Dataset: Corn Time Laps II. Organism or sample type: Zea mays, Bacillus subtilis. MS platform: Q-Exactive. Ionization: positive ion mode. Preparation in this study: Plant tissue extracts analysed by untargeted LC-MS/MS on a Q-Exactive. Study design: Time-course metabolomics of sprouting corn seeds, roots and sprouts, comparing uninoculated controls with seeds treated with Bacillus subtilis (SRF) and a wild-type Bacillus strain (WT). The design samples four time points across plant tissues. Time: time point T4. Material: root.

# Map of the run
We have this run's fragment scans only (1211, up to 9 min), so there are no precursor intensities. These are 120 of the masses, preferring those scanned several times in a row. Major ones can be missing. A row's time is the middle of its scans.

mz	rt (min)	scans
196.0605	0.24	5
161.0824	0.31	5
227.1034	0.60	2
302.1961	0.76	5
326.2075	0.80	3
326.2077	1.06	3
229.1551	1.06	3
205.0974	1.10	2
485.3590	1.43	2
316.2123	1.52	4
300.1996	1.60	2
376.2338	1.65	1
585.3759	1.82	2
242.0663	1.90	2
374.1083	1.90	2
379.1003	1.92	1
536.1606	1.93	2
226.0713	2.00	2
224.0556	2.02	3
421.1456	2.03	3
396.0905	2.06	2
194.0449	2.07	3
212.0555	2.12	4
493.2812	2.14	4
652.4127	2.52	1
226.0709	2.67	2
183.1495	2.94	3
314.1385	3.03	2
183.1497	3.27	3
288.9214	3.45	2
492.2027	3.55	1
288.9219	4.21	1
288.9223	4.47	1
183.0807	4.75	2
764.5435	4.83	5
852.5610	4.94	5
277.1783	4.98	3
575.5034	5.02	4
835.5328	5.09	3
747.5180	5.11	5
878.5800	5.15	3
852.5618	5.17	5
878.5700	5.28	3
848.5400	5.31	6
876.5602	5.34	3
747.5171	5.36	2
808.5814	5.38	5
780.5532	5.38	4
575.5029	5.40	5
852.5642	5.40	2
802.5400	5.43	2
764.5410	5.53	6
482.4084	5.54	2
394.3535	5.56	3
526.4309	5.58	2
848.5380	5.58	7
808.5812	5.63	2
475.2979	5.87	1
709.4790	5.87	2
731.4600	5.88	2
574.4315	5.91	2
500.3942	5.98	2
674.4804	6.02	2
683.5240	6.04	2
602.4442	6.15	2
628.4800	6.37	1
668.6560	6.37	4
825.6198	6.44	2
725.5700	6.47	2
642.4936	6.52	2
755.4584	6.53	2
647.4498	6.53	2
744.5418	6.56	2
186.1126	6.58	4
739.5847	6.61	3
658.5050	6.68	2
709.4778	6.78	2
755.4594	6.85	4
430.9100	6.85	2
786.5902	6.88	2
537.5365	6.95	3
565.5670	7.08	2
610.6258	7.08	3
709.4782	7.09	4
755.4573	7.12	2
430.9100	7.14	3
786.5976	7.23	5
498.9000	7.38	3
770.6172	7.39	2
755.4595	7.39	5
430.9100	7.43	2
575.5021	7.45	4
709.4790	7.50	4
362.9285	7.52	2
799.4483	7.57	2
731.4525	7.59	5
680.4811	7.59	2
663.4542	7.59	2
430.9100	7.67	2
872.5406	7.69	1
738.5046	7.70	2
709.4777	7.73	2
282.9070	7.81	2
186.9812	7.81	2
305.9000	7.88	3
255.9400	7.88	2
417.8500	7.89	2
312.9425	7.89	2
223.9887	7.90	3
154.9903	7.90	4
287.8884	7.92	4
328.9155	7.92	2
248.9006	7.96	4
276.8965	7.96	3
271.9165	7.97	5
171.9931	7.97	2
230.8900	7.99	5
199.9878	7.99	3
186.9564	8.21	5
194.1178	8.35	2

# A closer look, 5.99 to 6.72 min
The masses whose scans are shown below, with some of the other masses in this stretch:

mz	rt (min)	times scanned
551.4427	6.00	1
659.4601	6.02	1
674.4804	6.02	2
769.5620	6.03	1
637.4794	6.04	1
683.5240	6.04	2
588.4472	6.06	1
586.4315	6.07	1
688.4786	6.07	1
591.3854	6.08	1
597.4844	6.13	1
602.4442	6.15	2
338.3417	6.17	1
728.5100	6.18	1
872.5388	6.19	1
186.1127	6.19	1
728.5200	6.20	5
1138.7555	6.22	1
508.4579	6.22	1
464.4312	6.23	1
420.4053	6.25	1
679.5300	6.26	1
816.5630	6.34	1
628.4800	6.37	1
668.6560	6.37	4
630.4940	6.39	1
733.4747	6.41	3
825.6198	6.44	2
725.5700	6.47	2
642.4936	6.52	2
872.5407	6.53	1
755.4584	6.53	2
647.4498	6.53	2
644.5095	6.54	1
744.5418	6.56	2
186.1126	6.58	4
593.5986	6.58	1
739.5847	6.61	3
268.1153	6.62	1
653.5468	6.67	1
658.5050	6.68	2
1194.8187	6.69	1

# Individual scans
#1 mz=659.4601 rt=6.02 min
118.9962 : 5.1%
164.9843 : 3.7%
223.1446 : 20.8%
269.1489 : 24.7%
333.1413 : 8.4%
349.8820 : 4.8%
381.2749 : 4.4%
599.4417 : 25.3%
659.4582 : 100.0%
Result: Likely formula C36H64N2O7 ([M+Na]+, ion C36H64N2NaO7+). This scan alone may not settle the call.
Peaks:
m/z 223.1446 C12H19N2O2+
m/z 269.1489 C13H21N2O4+
m/z 333.1413 C15H22N2NaO5+
m/z 381.2749 C21H37N2O4+
m/z 659.4582 C36H64N2NaO7+ precursor

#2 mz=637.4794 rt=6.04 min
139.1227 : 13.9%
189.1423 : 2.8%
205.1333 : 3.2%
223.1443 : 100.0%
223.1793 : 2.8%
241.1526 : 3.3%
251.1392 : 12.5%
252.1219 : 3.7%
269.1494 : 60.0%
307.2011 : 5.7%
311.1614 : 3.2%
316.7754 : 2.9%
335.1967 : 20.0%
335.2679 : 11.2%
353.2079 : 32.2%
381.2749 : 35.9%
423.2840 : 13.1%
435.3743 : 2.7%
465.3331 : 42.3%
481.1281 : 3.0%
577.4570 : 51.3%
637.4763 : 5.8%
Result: Comes out with scan 1, and together they fit one molecule, C36H64N2O7, as [M+Na]+ there and [M+H]+ here. The ion is then C36H65N2O7+.
Peaks:
m/z 139.1227 C8H15N2+
m/z 223.1443 C12H19N2O2+
m/z 251.1392 C13H19N2O3+
m/z 269.1494 C13H21N2O4+
m/z 307.2011 C17H27N2O3+
m/z 335.1967 C18H27N2O4+
m/z 353.2079 C18H29N2O5+
m/z 381.2749 C21H37N2O4+
m/z 423.2840 C23H39N2O5+
m/z 465.3331 C26H45N2O5+
m/z 577.4570 C34H61N2O5+ loss of C2H4O2
m/z 637.4763 C36H65N2O7+ precursor

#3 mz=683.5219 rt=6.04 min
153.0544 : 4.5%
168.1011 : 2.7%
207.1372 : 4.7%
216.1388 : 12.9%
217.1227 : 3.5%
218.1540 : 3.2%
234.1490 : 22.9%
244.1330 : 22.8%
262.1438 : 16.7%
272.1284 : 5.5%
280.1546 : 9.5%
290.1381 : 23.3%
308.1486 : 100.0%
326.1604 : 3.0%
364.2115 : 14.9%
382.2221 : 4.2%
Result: Ion formula probably C38H71N2O8+.
Peaks:
m/z 153.0544 C8H9O3+
m/z 207.1372 C13H19O2+
m/z 216.1388 C14H18NO+
m/z 234.1490 C14H20NO2+
m/z 244.1330 C15H18NO2+
m/z 262.1438 C15H20NO3+
m/z 272.1284 C16H18NO3+
m/z 280.1546 C15H22NO4+
m/z 290.1381 C16H20NO4+
m/z 308.1486 C16H22NO5+
m/z 364.2115 C20H30NO5+
m/z 382.2221 C20H32NO6+

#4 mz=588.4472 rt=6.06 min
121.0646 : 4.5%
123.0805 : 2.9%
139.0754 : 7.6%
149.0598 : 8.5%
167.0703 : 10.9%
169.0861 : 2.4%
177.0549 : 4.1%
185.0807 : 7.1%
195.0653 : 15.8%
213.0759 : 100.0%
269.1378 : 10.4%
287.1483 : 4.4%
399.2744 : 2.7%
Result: Likely formula C32H58O8 ([M+NH4]+, ion C32H62NO8+). Likely class: Carboxylic acids and derivatives.
Peaks:
m/z 121.0646 C8H9O+
m/z 139.0754 C8H11O2+
m/z 149.0598 C9H9O2+
m/z 167.0703 C9H11O3+
m/z 177.0549 C10H9O3+
m/z 185.0807 C9H13O4+
m/z 195.0653 C10H11O4+
m/z 213.0759 C10H13O5+
m/z 269.1378 C14H21O5+
m/z 287.1483 C14H23O6+
Structure candidates for C32H58O8 [M+NH4]+, most likely first:
tris(2-ethylhexyl) 2-acetyloxypropane-1,2,3-tricarboxylate, CCCCC(CC)COC(=O)CC(CC(=O)OCC(CC)CCCC)(OC(C)=O)C(=O)OCC(CC)CCCC 0.27
none of these 0.73

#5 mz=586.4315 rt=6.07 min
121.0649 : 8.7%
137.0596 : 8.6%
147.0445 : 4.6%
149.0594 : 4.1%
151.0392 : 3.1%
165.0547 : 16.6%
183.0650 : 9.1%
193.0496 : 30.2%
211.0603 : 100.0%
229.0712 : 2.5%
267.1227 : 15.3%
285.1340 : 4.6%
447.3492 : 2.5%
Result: Ion formula probably C32H60NO8+.
Peaks:
m/z 121.0649 C8H9O+
m/z 137.0596 C8H9O2+
m/z 147.0445 C9H7O2+
m/z 149.0594 C9H9O2+
m/z 165.0547 C9H9O3+
m/z 183.0650 C9H11O4+
m/z 193.0496 C10H9O4+
m/z 211.0603 C10H11O5+
m/z 267.1227 C14H19O5+
m/z 285.1340 C14H21O6+

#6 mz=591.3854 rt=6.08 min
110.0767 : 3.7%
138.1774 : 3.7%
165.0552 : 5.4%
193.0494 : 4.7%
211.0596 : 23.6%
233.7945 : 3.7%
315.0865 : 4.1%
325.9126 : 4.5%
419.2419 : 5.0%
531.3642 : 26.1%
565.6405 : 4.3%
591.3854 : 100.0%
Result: Likely formula C32H56O8 ([M+Na]+, ion C32H56NaO8+). This scan alone may not settle the call.
Peaks:
m/z 165.0552 C9H9O3+
m/z 193.0494 C10H9O4+
m/z 211.0596 C10H11O5+
m/z 419.2419 C22H36NaO6+
m/z 531.3642 C30H52NaO6+ loss of C2H4O2
m/z 591.3854 C32H56NaO8+ precursor

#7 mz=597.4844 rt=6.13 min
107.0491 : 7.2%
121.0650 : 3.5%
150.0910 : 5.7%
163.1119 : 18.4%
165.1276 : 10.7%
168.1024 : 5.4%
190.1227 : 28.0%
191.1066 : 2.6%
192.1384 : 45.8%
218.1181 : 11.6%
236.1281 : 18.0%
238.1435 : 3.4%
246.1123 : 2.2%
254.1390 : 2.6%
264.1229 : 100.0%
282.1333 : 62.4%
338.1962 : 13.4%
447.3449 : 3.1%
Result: Ion formula probably C34H65N2O6+. Another ion of the same compound would help confirm this.
Peaks:
m/z 107.0491 C7H7O+
m/z 150.0910 C9H12NO+
m/z 163.1119 C11H15O+
m/z 165.1276 C11H17O+
m/z 168.1024 C9H14NO2+
m/z 190.1227 C12H16NO+
m/z 192.1384 C12H18NO+
m/z 218.1181 C13H16NO2+
m/z 236.1281 C13H18NO3+
m/z 264.1229 C14H18NO4+
m/z 282.1333 C14H20NO5+

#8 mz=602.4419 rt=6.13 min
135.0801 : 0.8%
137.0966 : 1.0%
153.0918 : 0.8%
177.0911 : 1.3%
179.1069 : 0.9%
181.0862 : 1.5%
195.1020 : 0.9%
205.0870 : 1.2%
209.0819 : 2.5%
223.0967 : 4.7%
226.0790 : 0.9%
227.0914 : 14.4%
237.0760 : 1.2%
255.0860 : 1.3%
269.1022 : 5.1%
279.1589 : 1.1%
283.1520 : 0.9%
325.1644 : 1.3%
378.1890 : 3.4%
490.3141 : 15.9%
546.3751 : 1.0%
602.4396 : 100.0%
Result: Ion formula probably C34H61NNaO6+. This scan alone may not settle the call.
Peaks:
m/z 135.0801 C9H11O+
m/z 137.0966 C9H13O+
m/z 153.0918 C9H13O2+
m/z 177.0911 C11H13O2+
m/z 179.1069 C11H15O2+
m/z 181.0862 C10H13O3+
m/z 195.1020 C11H15O3+
m/z 205.0870 C12H13O3+
m/z 209.0819 C11H13O4+
m/z 223.0967 C12H15O4+
m/z 227.0914 C11H15O5+
m/z 237.0760 C12H13O5+
m/z 255.0860 C12H15O6+
m/z 269.1022 C13H17O6+
m/z 279.1589 C16H23O4+
m/z 283.1520 C13H24NaO5+
m/z 325.1644 C17H25O6+
m/z 378.1890 C18H29NNaO6+
m/z 490.3141 C26H45NNaO6+
m/z 546.3751 C30H53NNaO6+ loss of C4H8
m/z 602.4396 C34H61NNaO6+ precursor

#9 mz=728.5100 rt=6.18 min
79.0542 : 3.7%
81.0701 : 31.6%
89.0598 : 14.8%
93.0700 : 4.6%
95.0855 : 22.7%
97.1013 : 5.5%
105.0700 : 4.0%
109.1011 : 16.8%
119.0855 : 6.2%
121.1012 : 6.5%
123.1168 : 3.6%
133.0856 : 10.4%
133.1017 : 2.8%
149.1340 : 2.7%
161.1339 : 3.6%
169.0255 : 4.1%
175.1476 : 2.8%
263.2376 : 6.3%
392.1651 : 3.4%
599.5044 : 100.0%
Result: Fragments with one fitting formula: 121.1012 C9H13+, 119.0855 C9H11+, 109.1011 C8H13+, 97.1013 C7H13+, 95.0855 C7H11+, 89.0598 C4H9O2+, 81.0701 C6H9+.

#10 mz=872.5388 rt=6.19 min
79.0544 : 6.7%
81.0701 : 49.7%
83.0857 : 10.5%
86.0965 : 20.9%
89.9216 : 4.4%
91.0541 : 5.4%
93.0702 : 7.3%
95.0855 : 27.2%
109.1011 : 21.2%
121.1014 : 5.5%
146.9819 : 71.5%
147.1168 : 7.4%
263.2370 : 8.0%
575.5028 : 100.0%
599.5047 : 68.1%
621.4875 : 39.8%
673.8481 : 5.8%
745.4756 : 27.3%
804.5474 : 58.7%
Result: Fragments with one fitting formula: 147.1168 C11H15+, 121.1014 C9H13+, 109.1011 C8H13+, 95.0855 C7H11+, 93.0702 C7H9+, 91.0541 C7H7+, 86.0965 C5H12N+, 83.0857 C6H11+, 81.0701 C6H9+, 79.0544 C6H7+. Often a marker: 86.0965 (leucine or isoleucine immonium); isomers are possible.

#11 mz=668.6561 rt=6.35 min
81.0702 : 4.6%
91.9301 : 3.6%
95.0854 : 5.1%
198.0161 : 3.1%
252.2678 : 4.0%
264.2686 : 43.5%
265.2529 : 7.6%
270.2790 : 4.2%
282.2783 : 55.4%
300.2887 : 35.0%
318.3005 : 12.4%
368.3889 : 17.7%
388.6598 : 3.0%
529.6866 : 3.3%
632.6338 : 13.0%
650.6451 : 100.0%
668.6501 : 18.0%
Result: Probably Cer 42:0;O3, C42H85NO4, as [M+H]+.
Peaks:
m/z 81.0702 C6H9+
m/z 95.0854 C7H11+
m/z 264.2686 C18H34N+
m/z 265.2529 C18H33O+
m/z 270.2790 C17H36NO+
m/z 282.2783 C18H36NO+
m/z 300.2887 C18H38NO2+
m/z 318.3005 C18H40NO3+
m/z 368.3889 C24H50NO+
m/z 632.6338 C42H82NO2+ loss of 2 H2O
m/z 650.6451 C42H84NO3+ loss of H2O
m/z 668.6501 C42H86NO4+ precursor

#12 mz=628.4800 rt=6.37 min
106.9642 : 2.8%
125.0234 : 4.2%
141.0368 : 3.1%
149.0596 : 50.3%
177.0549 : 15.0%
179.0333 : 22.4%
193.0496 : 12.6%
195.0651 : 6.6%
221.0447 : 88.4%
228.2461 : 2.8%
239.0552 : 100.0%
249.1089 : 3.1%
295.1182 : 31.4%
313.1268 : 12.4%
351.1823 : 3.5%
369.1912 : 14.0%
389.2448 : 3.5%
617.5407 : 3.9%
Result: Ion formula probably C35H66NO8+.
Peaks:
m/z 125.0234 C6H5O3+
m/z 149.0596 C9H9O2+
m/z 177.0549 C10H9O3+
m/z 179.0333 C9H7O4+
m/z 193.0496 C10H9O4+
m/z 195.0651 C10H11O4+
m/z 221.0447 C11H9O5+
m/z 239.0552 C11H11O6+
m/z 295.1182 C15H19O6+

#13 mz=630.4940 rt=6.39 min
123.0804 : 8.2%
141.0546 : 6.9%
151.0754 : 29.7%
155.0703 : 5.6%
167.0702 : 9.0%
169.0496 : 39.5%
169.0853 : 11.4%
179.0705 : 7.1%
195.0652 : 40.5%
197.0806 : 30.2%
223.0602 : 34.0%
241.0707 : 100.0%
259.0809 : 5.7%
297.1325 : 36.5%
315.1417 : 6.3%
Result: Likely formula C35H64O8 ([M+NH4]+, ion C35H68NO8+).
Peaks:
m/z 123.0804 C8H11O+
m/z 141.0546 C7H9O3+
m/z 151.0754 C9H11O2+
m/z 155.0703 C8H11O3+
m/z 167.0702 C9H11O3+
m/z 169.0496 C8H9O4+
m/z 169.0853 C9H13O3+
m/z 179.0705 C10H11O3+
m/z 195.0652 C10H11O4+
m/z 197.0806 C10H13O4+
m/z 223.0602 C11H11O5+
m/z 241.0707 C11H13O6+
m/z 259.0809 C11H15O7+
m/z 297.1325 C15H21O6+

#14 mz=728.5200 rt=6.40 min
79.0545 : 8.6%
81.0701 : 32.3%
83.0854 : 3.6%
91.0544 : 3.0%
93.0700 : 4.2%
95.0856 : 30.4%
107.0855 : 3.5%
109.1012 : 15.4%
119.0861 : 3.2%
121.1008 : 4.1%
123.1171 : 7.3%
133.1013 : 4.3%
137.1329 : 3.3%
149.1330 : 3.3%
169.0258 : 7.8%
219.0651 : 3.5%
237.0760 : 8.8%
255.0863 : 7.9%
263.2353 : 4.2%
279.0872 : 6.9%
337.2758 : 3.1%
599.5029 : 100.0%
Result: Likely CCCCCC=CCC=CCCCCCCCC(=O)OCC(COP(=O)(O)OC)OC(=O)CCCCCCCC=CCC=CCCCCC or a close isomer (C40H71O8P, [M+NH4]+).
Peaks:
m/z 79.0545 C6H7+
m/z 81.0701 C6H9+
m/z 93.0700 C7H9+
m/z 95.0856 C7H11+
m/z 109.1012 C8H13+
m/z 121.1008 C9H13+
m/z 123.1171 C9H15+
m/z 133.1013 C10H13+
m/z 169.0258 C4H10O5P+
m/z 237.0760 C12H13O5+
m/z 599.5029 C39H67O4+

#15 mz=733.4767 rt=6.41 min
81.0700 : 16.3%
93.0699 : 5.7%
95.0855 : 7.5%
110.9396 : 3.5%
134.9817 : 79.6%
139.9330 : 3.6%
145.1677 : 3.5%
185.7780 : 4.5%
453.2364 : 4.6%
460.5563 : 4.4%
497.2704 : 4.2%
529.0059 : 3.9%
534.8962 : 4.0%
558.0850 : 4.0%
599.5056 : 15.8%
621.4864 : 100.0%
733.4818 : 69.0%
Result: Ion formula probably C40H71NaO8P+.
Peaks:
m/z 81.0700 C6H9+
m/z 93.0699 C7H9+
m/z 95.0855 C7H11+
m/z 134.9817 CH5NaO4P+
m/z 453.2364 C22H39NaO6P+
m/z 599.5056 C39H67O4+
m/z 733.4818 C40H71NaO8P+ precursor

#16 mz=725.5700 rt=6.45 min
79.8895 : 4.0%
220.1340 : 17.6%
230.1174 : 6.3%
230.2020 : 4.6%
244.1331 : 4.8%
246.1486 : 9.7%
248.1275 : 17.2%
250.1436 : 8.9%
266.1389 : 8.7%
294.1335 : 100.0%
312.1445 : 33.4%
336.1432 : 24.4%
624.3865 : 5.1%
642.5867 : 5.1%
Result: Ranked ion formulas (unconfirmed): C41H77N2O8+ 0.16.

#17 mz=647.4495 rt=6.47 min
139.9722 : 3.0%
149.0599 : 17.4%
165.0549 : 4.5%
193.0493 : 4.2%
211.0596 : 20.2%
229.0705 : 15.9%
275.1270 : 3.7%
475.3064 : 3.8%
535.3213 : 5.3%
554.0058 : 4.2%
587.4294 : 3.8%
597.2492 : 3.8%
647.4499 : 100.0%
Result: Likely formula C36H64O8 ([M+Na]+, ion C36H64NaO8+).
Peaks:
m/z 149.0599 C9H9O2+
m/z 165.0549 C9H9O3+
m/z 193.0493 C10H9O4+
m/z 211.0596 C10H11O5+
m/z 229.0705 C10H13O6+
m/z 275.1270 C16H19O4+
m/z 587.4294 C34H60NaO6+ loss of C2H4O2
m/z 647.4499 C36H64NaO8+ precursor

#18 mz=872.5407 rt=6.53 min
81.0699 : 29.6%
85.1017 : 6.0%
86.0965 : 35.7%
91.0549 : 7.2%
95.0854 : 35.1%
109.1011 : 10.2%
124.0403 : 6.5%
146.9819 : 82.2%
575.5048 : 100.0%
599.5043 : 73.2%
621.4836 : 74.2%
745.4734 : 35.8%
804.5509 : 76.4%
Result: Fragments with one fitting formula: 109.1011 C8H13+, 95.0854 C7H11+, 91.0549 C7H7+, 86.0965 C5H12N+, 85.1017 C6H13+, 81.0699 C6H9+. Often a marker: 86.0965 (leucine or isoleucine immonium); isomers are possible.

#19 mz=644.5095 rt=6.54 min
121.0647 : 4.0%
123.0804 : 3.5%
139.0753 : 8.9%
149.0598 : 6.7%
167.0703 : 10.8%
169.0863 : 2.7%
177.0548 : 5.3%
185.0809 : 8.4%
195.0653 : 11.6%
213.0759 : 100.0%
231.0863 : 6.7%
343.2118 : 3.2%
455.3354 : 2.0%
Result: Likely formula C36H66O8 ([M+NH4]+, ion C36H70NO8+).
Peaks:
m/z 139.0753 C8H11O2+
m/z 149.0598 C9H9O2+
m/z 167.0703 C9H11O3+
m/z 177.0548 C10H9O3+
m/z 185.0809 C9H13O4+
m/z 195.0653 C10H11O4+
m/z 213.0759 C10H13O5+
m/z 231.0863 C10H15O6+

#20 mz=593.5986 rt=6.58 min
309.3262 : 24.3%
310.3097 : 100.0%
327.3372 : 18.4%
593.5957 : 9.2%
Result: Likely CCCCCCCCCCCCCCCCCC(=O)NCCNC(=O)CCCCCCCCCCCCCCCCC or a close isomer (C38H76N2O2, [M+H]+).
Peaks:
m/z 309.3262 C20H41N2+
m/z 310.3097 C20H40NO+
m/z 327.3372 C20H43N2O+
m/z 593.5957 C38H77N2O2+ precursor

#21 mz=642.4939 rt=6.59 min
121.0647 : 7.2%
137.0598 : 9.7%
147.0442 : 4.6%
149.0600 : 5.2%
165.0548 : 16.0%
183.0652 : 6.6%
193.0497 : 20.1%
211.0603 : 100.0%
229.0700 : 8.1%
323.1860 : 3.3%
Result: Appears at about the same time as scan 17, and the two masses fit one molecule, C36H64O8, as [M+Na]+ there and [M+NH4]+ here. Tentatively 4,6-bis(tridecoxycarbonyl)cyclohexane-1,3-dicarboxylic acid, CCCCCCCCCCCCCOC(=O)C1CC(C(=O)OCCCCCCCCCCCCC)C(C(=O)O)CC1C(=O)O or a related isomer (C36H64O8, [M+NH4]+). Likely class: Carboxylic acids and derivatives.
Peaks:
m/z 121.0647 C8H9O+
m/z 137.0598 C8H9O2+
m/z 147.0442 C9H7O2+
m/z 149.0600 C9H9O2+
m/z 165.0548 C9H9O3+
m/z 183.0652 C9H11O4+
m/z 193.0497 C10H9O4+
m/z 211.0603 C10H11O5+
m/z 229.0700 C10H13O6+

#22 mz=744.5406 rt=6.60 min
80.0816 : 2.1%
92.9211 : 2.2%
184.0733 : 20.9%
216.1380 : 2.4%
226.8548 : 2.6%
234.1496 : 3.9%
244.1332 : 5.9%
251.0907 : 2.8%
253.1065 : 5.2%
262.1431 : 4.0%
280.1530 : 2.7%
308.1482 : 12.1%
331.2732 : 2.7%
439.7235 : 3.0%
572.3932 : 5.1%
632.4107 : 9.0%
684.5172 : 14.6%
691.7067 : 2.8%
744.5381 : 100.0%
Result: Ranked ion formulas (unconfirmed): C44H74NO8+ 0.62. If right, neutral C44H73NO8, [M+H]+. If C44H74NO8+: peaks explained: 684.5172 C42H70NO6+, 572.3932 C34H54NO6+, 308.1482 C16H22NO5+, 262.1431 C15H20NO3+, 253.1065 C13H17O5+, 251.0907 C13H15O5+, 244.1332 C15H18NO2+, 234.1496 C14H20NO2+, 216.1380 C14H18NO+. Mass differences fit C2H4O2 to 684.5172.

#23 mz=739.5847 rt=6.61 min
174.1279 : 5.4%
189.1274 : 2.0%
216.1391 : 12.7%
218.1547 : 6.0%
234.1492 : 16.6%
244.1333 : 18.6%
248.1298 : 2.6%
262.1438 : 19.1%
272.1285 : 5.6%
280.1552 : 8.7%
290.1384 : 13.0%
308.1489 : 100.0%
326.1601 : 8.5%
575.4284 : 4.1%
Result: Ranked ion formulas (unconfirmed): C42H79N2O8+ 0.34. Fragments with one fitting formula: 174.1279 C12H16N+.

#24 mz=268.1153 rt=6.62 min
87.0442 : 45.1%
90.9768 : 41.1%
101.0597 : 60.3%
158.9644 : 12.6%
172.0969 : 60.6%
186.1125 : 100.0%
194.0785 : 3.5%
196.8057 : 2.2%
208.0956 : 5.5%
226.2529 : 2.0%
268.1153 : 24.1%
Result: Ion formula probably C11H19NNaO5+. Another ion of the same compound would help confirm this.
Peaks:
m/z 87.0442 C4H7O2+
m/z 101.0597 C5H9O2+
m/z 172.0969 C8H14NO3+ loss of C3H5NaO2
m/z 186.1125 C9H16NO3+ loss of C2H3NaO2
m/z 268.1153 C11H19NNaO5+ precursor

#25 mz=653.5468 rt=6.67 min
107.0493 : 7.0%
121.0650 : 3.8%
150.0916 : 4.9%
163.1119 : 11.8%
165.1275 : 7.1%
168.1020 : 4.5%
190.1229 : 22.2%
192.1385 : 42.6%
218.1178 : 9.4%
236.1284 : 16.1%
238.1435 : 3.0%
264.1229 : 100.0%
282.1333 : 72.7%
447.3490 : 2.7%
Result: Ranked ion formulas (unconfirmed): C38H73N2O6+ 0.66. If C38H73N2O6+: fragment formulas: 282.1333 C14H20NO5+, 264.1229 C14H18NO4+, 236.1284 C13H18NO3+, 218.1178 C13H16NO2+, 192.1385 C12H18NO+, 190.1229 C12H16NO+, 168.1020 C9H14NO2+, 165.1275 C11H17O+, 163.1119 C11H15O+, 150.0916 C9H12NO+, 107.0493 C7H7O+.

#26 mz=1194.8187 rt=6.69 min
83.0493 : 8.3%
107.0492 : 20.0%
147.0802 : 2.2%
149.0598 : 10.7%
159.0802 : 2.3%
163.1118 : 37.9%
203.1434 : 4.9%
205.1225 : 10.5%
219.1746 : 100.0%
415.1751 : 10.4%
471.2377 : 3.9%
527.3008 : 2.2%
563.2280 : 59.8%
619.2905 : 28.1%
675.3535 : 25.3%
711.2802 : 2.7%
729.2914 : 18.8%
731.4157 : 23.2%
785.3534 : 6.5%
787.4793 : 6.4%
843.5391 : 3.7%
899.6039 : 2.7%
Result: Likely Antioxidant 1010, CC(C)(C)c1cc(CCC(=O)OCC(COC(=O)CCc2cc(C(C)(C)C)c(O)c(C(C)(C)C)c2)(COC(=O)CCc2cc(C(C)(C)C)c(O)c(C(C)(C)C)c2)COC(=O)CCc2cc(C(C)(C)C)c(O)c(C(C)(C)C)c2)cc(C(C)(C)C)c1O (C73H108O12, [M+NH4]+).
Peaks:
m/z 83.0493 C5H7O+
m/z 107.0492 C7H7O+ hydroxybenzyl
m/z 149.0598 C9H9O2+
m/z 163.1118 C11H15O+
m/z 203.1434 C14H19O+
m/z 205.1225 C13H17O2+
m/z 219.1746 C15H23O+ from *Cc1cc(C(C)(C)C)c(O)c(C(C)(C)C)c1
m/z 415.1751 C23H27O7+
m/z 675.3535 C40H51O9+
m/z 729.2914 C41H45O12+
m/z 731.4157 C44H59O9+
m/z 785.3534 C45H53O12+
m/z 787.4793 C48H67O9+
Structure candidates for C73H108O12 [M+NH4]+, most likely first:
Antioxidant 1010, CC(C)(C)c1cc(CCC(=O)OCC(COC(=O)CCc2cc(C(C)(C)C)c(O)c(C(C)(C)C)c2)(COC(=O)CCc2cc(C(C)(C)C)c(O)c(C(C)(C)C)c2)COC(=O)CCc2cc(C(C)(C)C)c(O)c(C(C)(C)C)c2)cc(C(C)(C)C)c1O 0.85
none of these 0.15

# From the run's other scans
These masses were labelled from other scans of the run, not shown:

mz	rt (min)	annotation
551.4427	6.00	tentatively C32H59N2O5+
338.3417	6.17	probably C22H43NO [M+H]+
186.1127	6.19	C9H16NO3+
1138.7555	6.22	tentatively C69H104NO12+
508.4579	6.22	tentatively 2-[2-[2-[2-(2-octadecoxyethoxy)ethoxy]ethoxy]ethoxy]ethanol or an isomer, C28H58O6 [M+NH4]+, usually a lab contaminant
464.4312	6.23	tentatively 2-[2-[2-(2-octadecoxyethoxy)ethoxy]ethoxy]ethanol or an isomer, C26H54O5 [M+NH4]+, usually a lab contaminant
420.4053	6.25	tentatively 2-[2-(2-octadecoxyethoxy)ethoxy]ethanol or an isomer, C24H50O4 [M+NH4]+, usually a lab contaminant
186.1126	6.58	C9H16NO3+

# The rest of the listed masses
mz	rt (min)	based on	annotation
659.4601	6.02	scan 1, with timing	probably [M+Na]+ of the molecule that gives 637.4794 (C36H64N2O7)
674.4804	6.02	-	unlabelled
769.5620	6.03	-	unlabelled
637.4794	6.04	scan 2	probably C36H64N2O7 [M+H]+
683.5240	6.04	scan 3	tentatively C38H71N2O8+
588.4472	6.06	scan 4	probably C32H58O8 [M+NH4]+
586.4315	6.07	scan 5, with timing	probably [M+NH4]+ of the molecule that gives 591.3854 (C32H56O8)
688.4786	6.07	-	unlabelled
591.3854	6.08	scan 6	probably C32H56O8 [M+Na]+
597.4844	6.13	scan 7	tentatively C34H65N2O6+
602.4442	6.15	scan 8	tentatively C34H61NNaO6+
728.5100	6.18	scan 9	unlabelled
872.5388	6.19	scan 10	unlabelled
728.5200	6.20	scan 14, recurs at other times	likely CCCCCC=CCC=CCCCCCCCC(=O)OCC(COP(=O)(O)OC)OC(=O)CCCCCCCC=CCC=CCCCCC or an isomer, C40H71O8P [M+NH4]+ (perhaps background, or a peak's tail)
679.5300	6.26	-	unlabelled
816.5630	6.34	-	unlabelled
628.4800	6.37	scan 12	tentatively C35H66NO8+
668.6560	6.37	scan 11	likely Cer 42:0;O3, C42H85NO4 [M+H]+
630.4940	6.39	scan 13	probably C35H64O8 [M+NH4]+
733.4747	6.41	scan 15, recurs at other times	tentatively C40H71NaO8P+ (perhaps background, or a peak's tail)
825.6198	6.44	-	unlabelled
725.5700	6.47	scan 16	unlabelled
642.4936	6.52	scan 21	tentatively 4,6-bis(tridecoxycarbonyl)cyclohexane-1,3-dicarboxylic acid or an isomer, C36H64O8 [M+NH4]+, usually a lab contaminant
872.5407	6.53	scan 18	unlabelled
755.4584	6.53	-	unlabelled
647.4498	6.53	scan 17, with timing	probably [M+Na]+ of the molecule that gives 642.4936 (C36H64O8), usually a lab contaminant
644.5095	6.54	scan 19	probably C36H66O8 [M+NH4]+
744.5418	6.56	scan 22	unlabelled
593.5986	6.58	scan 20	likely CCCCCCCCCCCCCCCCCC(=O)NCCNC(=O)CCCCCCCCCCCCCCCCC or an isomer, C38H76N2O2 [M+H]+, usually a lab contaminant
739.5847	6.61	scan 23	unlabelled
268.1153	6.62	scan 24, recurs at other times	tentatively C11H19NNaO5+ (perhaps background, or a peak's tail)
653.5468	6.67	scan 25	unlabelled
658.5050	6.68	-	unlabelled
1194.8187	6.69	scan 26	likely Antioxidant 1010, C73H108O12 [M+NH4]+, usually a lab contaminant

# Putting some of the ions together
- At 6.04 min, 2 masses probably come from one molecule, C36H64N2O7: 637.4794 [M+H]+ and 659.4601 [M+Na]+.
- At 6.08 min, 2 masses probably come from one molecule, C32H56O8: 591.3854 [M+Na]+ and 586.4315 [M+NH4]+.
- At 6.52 min, 2 masses probably come from one molecule, tentatively 4,6-bis(tridecoxycarbonyl)cyclohexane-1,3-dicarboxylic acid or an isomer (C36H64O8), usually a lab contaminant: 642.4936 [M+NH4]+ and 647.4498 [M+Na]+.